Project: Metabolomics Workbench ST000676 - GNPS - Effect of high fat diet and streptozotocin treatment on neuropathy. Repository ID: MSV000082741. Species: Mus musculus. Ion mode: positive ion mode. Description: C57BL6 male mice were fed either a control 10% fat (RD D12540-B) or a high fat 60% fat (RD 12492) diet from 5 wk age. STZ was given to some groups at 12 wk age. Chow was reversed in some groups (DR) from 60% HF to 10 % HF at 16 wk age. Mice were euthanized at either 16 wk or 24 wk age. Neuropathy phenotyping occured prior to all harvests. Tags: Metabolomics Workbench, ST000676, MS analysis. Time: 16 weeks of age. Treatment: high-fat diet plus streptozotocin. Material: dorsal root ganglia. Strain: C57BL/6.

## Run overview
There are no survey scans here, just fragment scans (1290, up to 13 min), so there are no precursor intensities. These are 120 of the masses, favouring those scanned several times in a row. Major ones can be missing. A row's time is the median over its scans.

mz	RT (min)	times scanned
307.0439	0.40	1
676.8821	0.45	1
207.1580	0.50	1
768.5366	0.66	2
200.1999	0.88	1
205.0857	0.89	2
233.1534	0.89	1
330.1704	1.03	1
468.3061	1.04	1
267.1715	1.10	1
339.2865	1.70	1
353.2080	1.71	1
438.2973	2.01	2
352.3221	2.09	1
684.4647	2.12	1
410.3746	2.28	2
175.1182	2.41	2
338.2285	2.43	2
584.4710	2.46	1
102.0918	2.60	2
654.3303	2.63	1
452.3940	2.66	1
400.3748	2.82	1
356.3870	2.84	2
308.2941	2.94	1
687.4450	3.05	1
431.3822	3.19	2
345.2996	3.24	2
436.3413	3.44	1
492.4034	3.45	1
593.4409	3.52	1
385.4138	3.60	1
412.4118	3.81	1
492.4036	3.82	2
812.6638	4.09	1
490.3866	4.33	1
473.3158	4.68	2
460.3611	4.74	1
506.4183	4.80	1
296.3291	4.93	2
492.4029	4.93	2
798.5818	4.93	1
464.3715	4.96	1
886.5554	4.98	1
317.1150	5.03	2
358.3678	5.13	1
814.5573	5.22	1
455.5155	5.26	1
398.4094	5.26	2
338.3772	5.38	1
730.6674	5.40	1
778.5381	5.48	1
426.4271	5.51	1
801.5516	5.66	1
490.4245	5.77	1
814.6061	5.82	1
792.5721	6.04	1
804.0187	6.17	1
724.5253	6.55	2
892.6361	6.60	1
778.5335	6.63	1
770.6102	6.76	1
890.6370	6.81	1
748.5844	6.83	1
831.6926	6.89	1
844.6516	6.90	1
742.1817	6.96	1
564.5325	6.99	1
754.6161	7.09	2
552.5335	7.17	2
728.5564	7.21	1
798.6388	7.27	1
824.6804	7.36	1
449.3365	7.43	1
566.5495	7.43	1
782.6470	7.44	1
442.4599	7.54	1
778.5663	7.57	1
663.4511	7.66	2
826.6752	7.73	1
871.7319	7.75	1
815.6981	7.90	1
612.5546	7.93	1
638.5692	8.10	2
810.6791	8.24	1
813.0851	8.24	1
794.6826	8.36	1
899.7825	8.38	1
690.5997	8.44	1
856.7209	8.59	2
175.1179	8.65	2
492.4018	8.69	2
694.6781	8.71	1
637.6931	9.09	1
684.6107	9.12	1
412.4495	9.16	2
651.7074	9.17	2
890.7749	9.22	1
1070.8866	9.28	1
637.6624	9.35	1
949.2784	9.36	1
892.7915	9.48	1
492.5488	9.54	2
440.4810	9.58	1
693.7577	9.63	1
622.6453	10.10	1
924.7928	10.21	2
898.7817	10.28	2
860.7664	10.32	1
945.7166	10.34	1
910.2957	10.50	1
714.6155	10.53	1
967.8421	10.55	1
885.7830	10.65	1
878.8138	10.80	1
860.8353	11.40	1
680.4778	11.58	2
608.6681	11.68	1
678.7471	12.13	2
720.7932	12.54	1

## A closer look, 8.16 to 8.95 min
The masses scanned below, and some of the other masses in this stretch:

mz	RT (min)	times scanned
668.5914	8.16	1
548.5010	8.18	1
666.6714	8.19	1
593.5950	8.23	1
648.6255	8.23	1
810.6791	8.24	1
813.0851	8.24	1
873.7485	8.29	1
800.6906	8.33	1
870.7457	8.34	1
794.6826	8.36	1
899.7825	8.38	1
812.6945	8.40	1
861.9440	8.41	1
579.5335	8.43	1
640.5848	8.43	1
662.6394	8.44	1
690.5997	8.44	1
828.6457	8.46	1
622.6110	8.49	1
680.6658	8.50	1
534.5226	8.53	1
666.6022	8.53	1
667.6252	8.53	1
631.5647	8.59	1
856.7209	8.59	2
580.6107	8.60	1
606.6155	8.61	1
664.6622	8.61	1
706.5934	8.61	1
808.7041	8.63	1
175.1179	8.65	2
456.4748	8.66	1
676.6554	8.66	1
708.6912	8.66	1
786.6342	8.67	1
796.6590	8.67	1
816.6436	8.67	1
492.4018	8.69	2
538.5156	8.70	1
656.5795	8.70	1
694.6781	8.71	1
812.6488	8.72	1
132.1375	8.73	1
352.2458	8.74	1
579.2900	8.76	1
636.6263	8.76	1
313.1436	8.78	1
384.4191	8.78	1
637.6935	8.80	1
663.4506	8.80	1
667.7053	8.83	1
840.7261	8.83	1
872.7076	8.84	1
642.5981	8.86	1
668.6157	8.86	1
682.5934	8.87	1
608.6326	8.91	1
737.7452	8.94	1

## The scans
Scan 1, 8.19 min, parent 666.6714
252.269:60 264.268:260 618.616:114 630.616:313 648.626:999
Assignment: Reads as inorganic or metal-containing ion. Confidence 0.80.

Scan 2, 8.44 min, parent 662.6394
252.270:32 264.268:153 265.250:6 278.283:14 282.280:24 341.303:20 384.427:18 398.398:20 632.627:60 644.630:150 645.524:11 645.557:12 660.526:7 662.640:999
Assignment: Fragments are those of a ceramide. Mass fits Cer 18:1;O2/25:1, C43H83NO3, as [M+H]+.
Fragment ions: 264.268 C18H34N+; 278.283 C19H36N+; 282.280 C18H36NO+; 341.303 C21H41O3+; 398.398 C25H52NO2+; 644.630 C43H82NO2+ (loss of H2O); 662.640 precursor

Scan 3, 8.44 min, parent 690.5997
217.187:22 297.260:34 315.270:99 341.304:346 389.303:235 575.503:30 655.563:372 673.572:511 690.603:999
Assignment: diacylglycerol; DG 18:0_22:4; C43H76O5; [M+NH4]+.
Fragment ions: 315.270 C22H35O+; 341.304 C21H41O3+; 575.503 C37H67O4+; 655.563 C43H75O4+ (loss of H2O + NH3); 690.603 precursor

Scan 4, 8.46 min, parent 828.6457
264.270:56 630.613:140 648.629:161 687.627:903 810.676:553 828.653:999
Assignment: Level 3: PE 42:2 | C47H90NO8P | [M+H]+.
Fragment ions: 648.629 C42H82NO3+; 687.627 C45H83O4+; 828.653 precursor

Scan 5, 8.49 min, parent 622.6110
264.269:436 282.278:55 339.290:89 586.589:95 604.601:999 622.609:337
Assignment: [M+H]+ of Cer 18:1;O2/22:0, C40H79NO3 (rule-based lipid annotation). Double-bond positions are not determined.
Fragment ions: 264.269 C18H34N+; 282.278 C18H36NO+; 339.290 C21H39O3+; 586.589 C40H76NO+ (loss of 2 H2O); 604.601 C40H78NO2+ (loss of H2O); 622.609 precursor

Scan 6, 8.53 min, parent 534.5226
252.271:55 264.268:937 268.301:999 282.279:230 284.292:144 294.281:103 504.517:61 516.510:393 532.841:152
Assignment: Fragments are those of a ceramide. Mass fits Cer 18:1;O2/17:0, C35H69NO3, as [M+H-H2O]+.
Fragment ions: 264.268 C18H34N+; 268.301 C18H38N+; 282.279 C18H36NO+

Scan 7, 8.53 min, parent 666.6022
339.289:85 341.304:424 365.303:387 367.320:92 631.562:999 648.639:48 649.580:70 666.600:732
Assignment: The fragments point to diacylglycerol: DG 18:0_20:2, C41H76O5, [M+NH4]+.
Fragment ions: 339.289 C21H39O3+; 341.304 C21H41O3+; 367.320 C23H43O3+; 649.580 C41H77O5+ (loss of NH3); 666.600 precursor

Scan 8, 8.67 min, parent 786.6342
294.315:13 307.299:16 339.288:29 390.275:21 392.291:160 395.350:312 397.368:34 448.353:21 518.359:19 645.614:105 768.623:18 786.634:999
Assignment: Ion C45H89NO7P+, likely [M+H]+ of C45H88NO7P; structure open. Confidence 1.00. Class: Glycerophospholipids.
Fragment ions: 294.315 C20H40N+; 307.299 C21H39O+; 339.288 C21H39O3+; 390.275 C20H41NO4P+; 392.291 C20H43NO4P+; 395.350 C25H47O3+; 397.368 C25H49O3+; 448.353 C24H51NO4P+; 518.359 C27H53NO6P+; 768.623 C45H87NO6P+ (loss of H2O); 786.634 precursor

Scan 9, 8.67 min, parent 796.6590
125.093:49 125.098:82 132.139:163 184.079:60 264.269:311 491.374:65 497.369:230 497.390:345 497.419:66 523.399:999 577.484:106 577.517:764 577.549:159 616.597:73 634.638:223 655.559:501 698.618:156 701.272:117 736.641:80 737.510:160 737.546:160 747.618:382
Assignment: Level 3: HexCer 18:1;O2/23:1 | C47H89NO8 | [M+H]+.
Fragment ions: 132.139 C7H18NO+; 264.269 C18H34N+; 497.369 C28H51NO6+•; 497.419 C30H57O5+; 523.399 C31H55O6+; 577.484 C36H65O5+; 577.517 C37H69O4+; 634.638 C46H82+•; 698.618 C46H82O4+•; 736.641 C45H86NO6+ (loss of C2H4O2)

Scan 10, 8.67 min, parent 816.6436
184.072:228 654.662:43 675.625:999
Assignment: The ion is best explained as C46H91NO8P+.
Fragment ions: 675.625 C44H83O4+

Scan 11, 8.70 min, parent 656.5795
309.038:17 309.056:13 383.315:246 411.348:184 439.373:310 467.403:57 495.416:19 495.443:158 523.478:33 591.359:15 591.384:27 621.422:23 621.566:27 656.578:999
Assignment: Lipid: TG 36:0 (C39H74O6, [M+NH4]+).
Fragment ions: 383.315 C23H43O4+; 411.348 C25H47O4+; 495.443 C31H59O4+; 523.478 C36H61NO+•; 656.578 precursor

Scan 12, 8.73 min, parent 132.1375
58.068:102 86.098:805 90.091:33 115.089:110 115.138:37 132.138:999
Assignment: Ion formula probably C7H18NO+. The call may need more than this one scan.

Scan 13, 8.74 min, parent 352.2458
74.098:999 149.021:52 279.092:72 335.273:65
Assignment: Ion formula C20H34NO4+; adduct and structure open. A better scan would help confirm this.

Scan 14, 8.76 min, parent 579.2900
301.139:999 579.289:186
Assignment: Ion formula probably C32H44NaO8+. Confidence 0.84.
Fragment ions: 301.139 C16H22NaO4+; 579.289 precursor

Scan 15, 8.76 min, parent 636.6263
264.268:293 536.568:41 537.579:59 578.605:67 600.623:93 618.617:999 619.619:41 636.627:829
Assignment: Tentative formulas, best first: C41H82NO3+ 0.93. If right, neutral C41H81NO3, [M+H]+. Assuming C41H82NO3+: fragments: 618.617 C41H80NO2+, 264.268 C18H34N+. Precursor loses H2O to 618.617.

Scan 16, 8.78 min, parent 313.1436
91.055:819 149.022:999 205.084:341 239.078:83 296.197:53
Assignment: Ion formula probably C19H21O4+. A better scan would help confirm this.

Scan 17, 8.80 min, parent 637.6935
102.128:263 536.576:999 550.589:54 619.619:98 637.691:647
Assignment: Reads as inorganic or metal-containing ion. Confidence 0.80.

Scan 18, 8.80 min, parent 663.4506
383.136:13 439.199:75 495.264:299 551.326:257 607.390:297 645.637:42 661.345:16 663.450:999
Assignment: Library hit: Tris(2,4-di-tert-butylphenyl)phosphate; C42H63O4P; [M+H]+; CC(C)(C)c1ccc(OP(=O)(Oc2ccc(C(C)(C)C)cc2C(C)(C)C)Oc2ccc(C(C)(C)C)cc2C(C)(C)C)c(C(C)(C)C)c1. (Organic phosphoric acids and derivatives).
Fragment ions: 495.264 C30H40O4P+; 551.326 C34H48O4P+; 607.390 C38H56O4P+ (loss of C4H8); 663.450 precursor

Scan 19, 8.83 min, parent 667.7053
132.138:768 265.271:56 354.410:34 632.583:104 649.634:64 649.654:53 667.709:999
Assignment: Ion formula probably C43H91N2O2+. A better scan would help confirm this. Confidence 0.70.
Fragment ions: 132.138 C7H18NO+; 354.410 C24H52N+; 667.709 precursor
Possible structures for C43H90N2O2 [M+H]+ (probability): avridine, CCCCCCCCCCCCCCCCCCN(CCCCCCCCCCCCCCCCCC)CCCN(CCO)CCO, p=0.29; not listed, p=0.71

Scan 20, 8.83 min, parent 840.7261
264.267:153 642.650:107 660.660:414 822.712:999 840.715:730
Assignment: Ion formula probably C50H98NO8+. This ion alone may not settle the call.

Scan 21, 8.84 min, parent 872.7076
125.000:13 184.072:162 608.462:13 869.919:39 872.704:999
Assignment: [M+H]+ of PC 42:1, C50H98NO8P (rule-based lipid annotation).
Fragment ions: 125.000 C2H6O4P+; 608.462 C32H67NO7P+; 872.704 precursor

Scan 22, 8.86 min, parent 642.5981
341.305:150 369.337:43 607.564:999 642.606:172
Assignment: Ion formula probably C39H80NO5+.
Fragment ions: 341.305 C21H41O3+; 369.337 C23H45O3+; 607.564 C39H75O4+ (loss of H2O + NH3); 642.606 precursor

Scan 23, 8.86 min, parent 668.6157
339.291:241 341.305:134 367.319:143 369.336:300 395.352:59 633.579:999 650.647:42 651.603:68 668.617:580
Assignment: DG 38:1, C41H78O5, [M+NH4]+; diacylglycerol by its class-specific fragments. Sum composition; the individual chains are not resolved.
Fragment ions: 339.291 C21H39O3+; 341.305 C21H41O3+; 367.319 C23H43O3+; 369.336 C23H45O3+; 395.352 C25H47O3+; 633.579 C41H77O4+ (loss of H2O + NH3); 668.617 precursor

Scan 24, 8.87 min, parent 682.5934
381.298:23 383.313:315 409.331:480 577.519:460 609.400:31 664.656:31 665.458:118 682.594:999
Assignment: Ion C41H80NO6+, likely [M+NH4]+ of C41H76O6; structure open. Confidence 0.92. Class: Glycerolipids. A better scan would help confirm this.
Fragment ions: 381.298 C23H41O4+; 409.331 C25H45O4+; 577.519 C37H69O4+; 682.594 precursor

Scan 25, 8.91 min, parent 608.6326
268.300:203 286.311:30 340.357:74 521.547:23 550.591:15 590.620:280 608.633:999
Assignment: Ion C40H82NO2+, likely [M+H]+ of C40H81NO2; structure open. Confidence 1.00. Class: Fatty Acyls.
Fragment ions: 268.300 C18H38N+; 286.311 C18H40NO+; 340.357 C22H46NO+; 550.591 C37H76NO+ (loss of C3H6O); 590.620 C40H80NO+ (loss of H2O); 608.633 precursor

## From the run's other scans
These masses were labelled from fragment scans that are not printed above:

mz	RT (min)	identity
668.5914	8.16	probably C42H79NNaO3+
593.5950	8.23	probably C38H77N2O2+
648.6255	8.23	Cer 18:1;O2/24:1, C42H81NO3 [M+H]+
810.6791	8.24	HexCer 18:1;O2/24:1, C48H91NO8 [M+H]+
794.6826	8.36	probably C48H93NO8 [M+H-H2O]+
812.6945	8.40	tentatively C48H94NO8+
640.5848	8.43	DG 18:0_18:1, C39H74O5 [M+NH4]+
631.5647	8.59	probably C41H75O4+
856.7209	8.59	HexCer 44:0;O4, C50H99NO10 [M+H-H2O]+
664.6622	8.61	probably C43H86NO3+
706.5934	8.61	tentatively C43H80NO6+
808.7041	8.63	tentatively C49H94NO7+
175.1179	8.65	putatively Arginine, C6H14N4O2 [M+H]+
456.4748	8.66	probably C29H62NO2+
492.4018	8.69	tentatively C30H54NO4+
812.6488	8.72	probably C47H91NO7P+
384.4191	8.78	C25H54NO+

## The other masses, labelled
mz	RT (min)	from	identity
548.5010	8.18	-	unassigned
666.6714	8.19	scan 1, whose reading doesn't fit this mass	unassigned
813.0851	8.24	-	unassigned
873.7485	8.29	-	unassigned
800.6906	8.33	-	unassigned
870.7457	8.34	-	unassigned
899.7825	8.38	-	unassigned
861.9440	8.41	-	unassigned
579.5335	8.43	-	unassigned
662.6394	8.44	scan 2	Cer 18:1;O2/25:1, C43H83NO3 [M+H]+
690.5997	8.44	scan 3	DG 18:0_22:4, C43H76O5 [M+NH4]+
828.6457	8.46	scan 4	PE 42:2, C47H90NO8P [M+H]+
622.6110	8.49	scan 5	Cer 18:1;O2/22:0, C40H79NO3 [M+H]+
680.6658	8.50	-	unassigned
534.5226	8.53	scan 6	Cer 18:1;O2/17:0, C35H69NO3 [M+H-H2O]+
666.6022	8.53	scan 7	DG 18:0_20:2, C41H76O5 [M+NH4]+
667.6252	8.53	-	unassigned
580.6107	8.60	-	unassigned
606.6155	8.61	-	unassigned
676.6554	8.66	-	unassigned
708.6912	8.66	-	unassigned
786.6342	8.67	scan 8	probably C45H88NO7P [M+H]+
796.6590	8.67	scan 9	HexCer 18:1;O2/23:1, C47H89NO8 [M+H]+
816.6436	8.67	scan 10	C46H91NO8P+
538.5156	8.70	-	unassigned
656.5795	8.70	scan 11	TG 36:0, C39H74O6 [M+NH4]+
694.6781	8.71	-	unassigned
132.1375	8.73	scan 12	tentatively C7H18NO+
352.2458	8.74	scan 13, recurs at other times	probably C20H34NO4+ (perhaps background, or a peak's tail)
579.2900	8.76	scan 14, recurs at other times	tentatively C32H44NaO8+ (perhaps background, or a peak's tail)
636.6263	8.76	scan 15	unassigned
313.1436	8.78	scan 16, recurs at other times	tentatively C19H21O4+ (perhaps background, or a peak's tail)
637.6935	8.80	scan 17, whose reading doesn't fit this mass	unassigned
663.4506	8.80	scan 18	putatively Tris(2,4-di-tert-butylphenyl)phosphate, C42H63O4P [M+H]+, usually a lab contaminant
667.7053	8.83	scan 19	tentatively C43H91N2O2+
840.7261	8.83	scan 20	tentatively C50H98NO8+
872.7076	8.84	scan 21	PC 42:1, C50H98NO8P [M+H]+
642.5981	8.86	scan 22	tentatively C39H80NO5+
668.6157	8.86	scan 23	DG 38:1, C41H78O5 [M+NH4]+
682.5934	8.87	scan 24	probably C41H76O6 [M+NH4]+
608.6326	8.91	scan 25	probably C40H81NO2 [M+H]+
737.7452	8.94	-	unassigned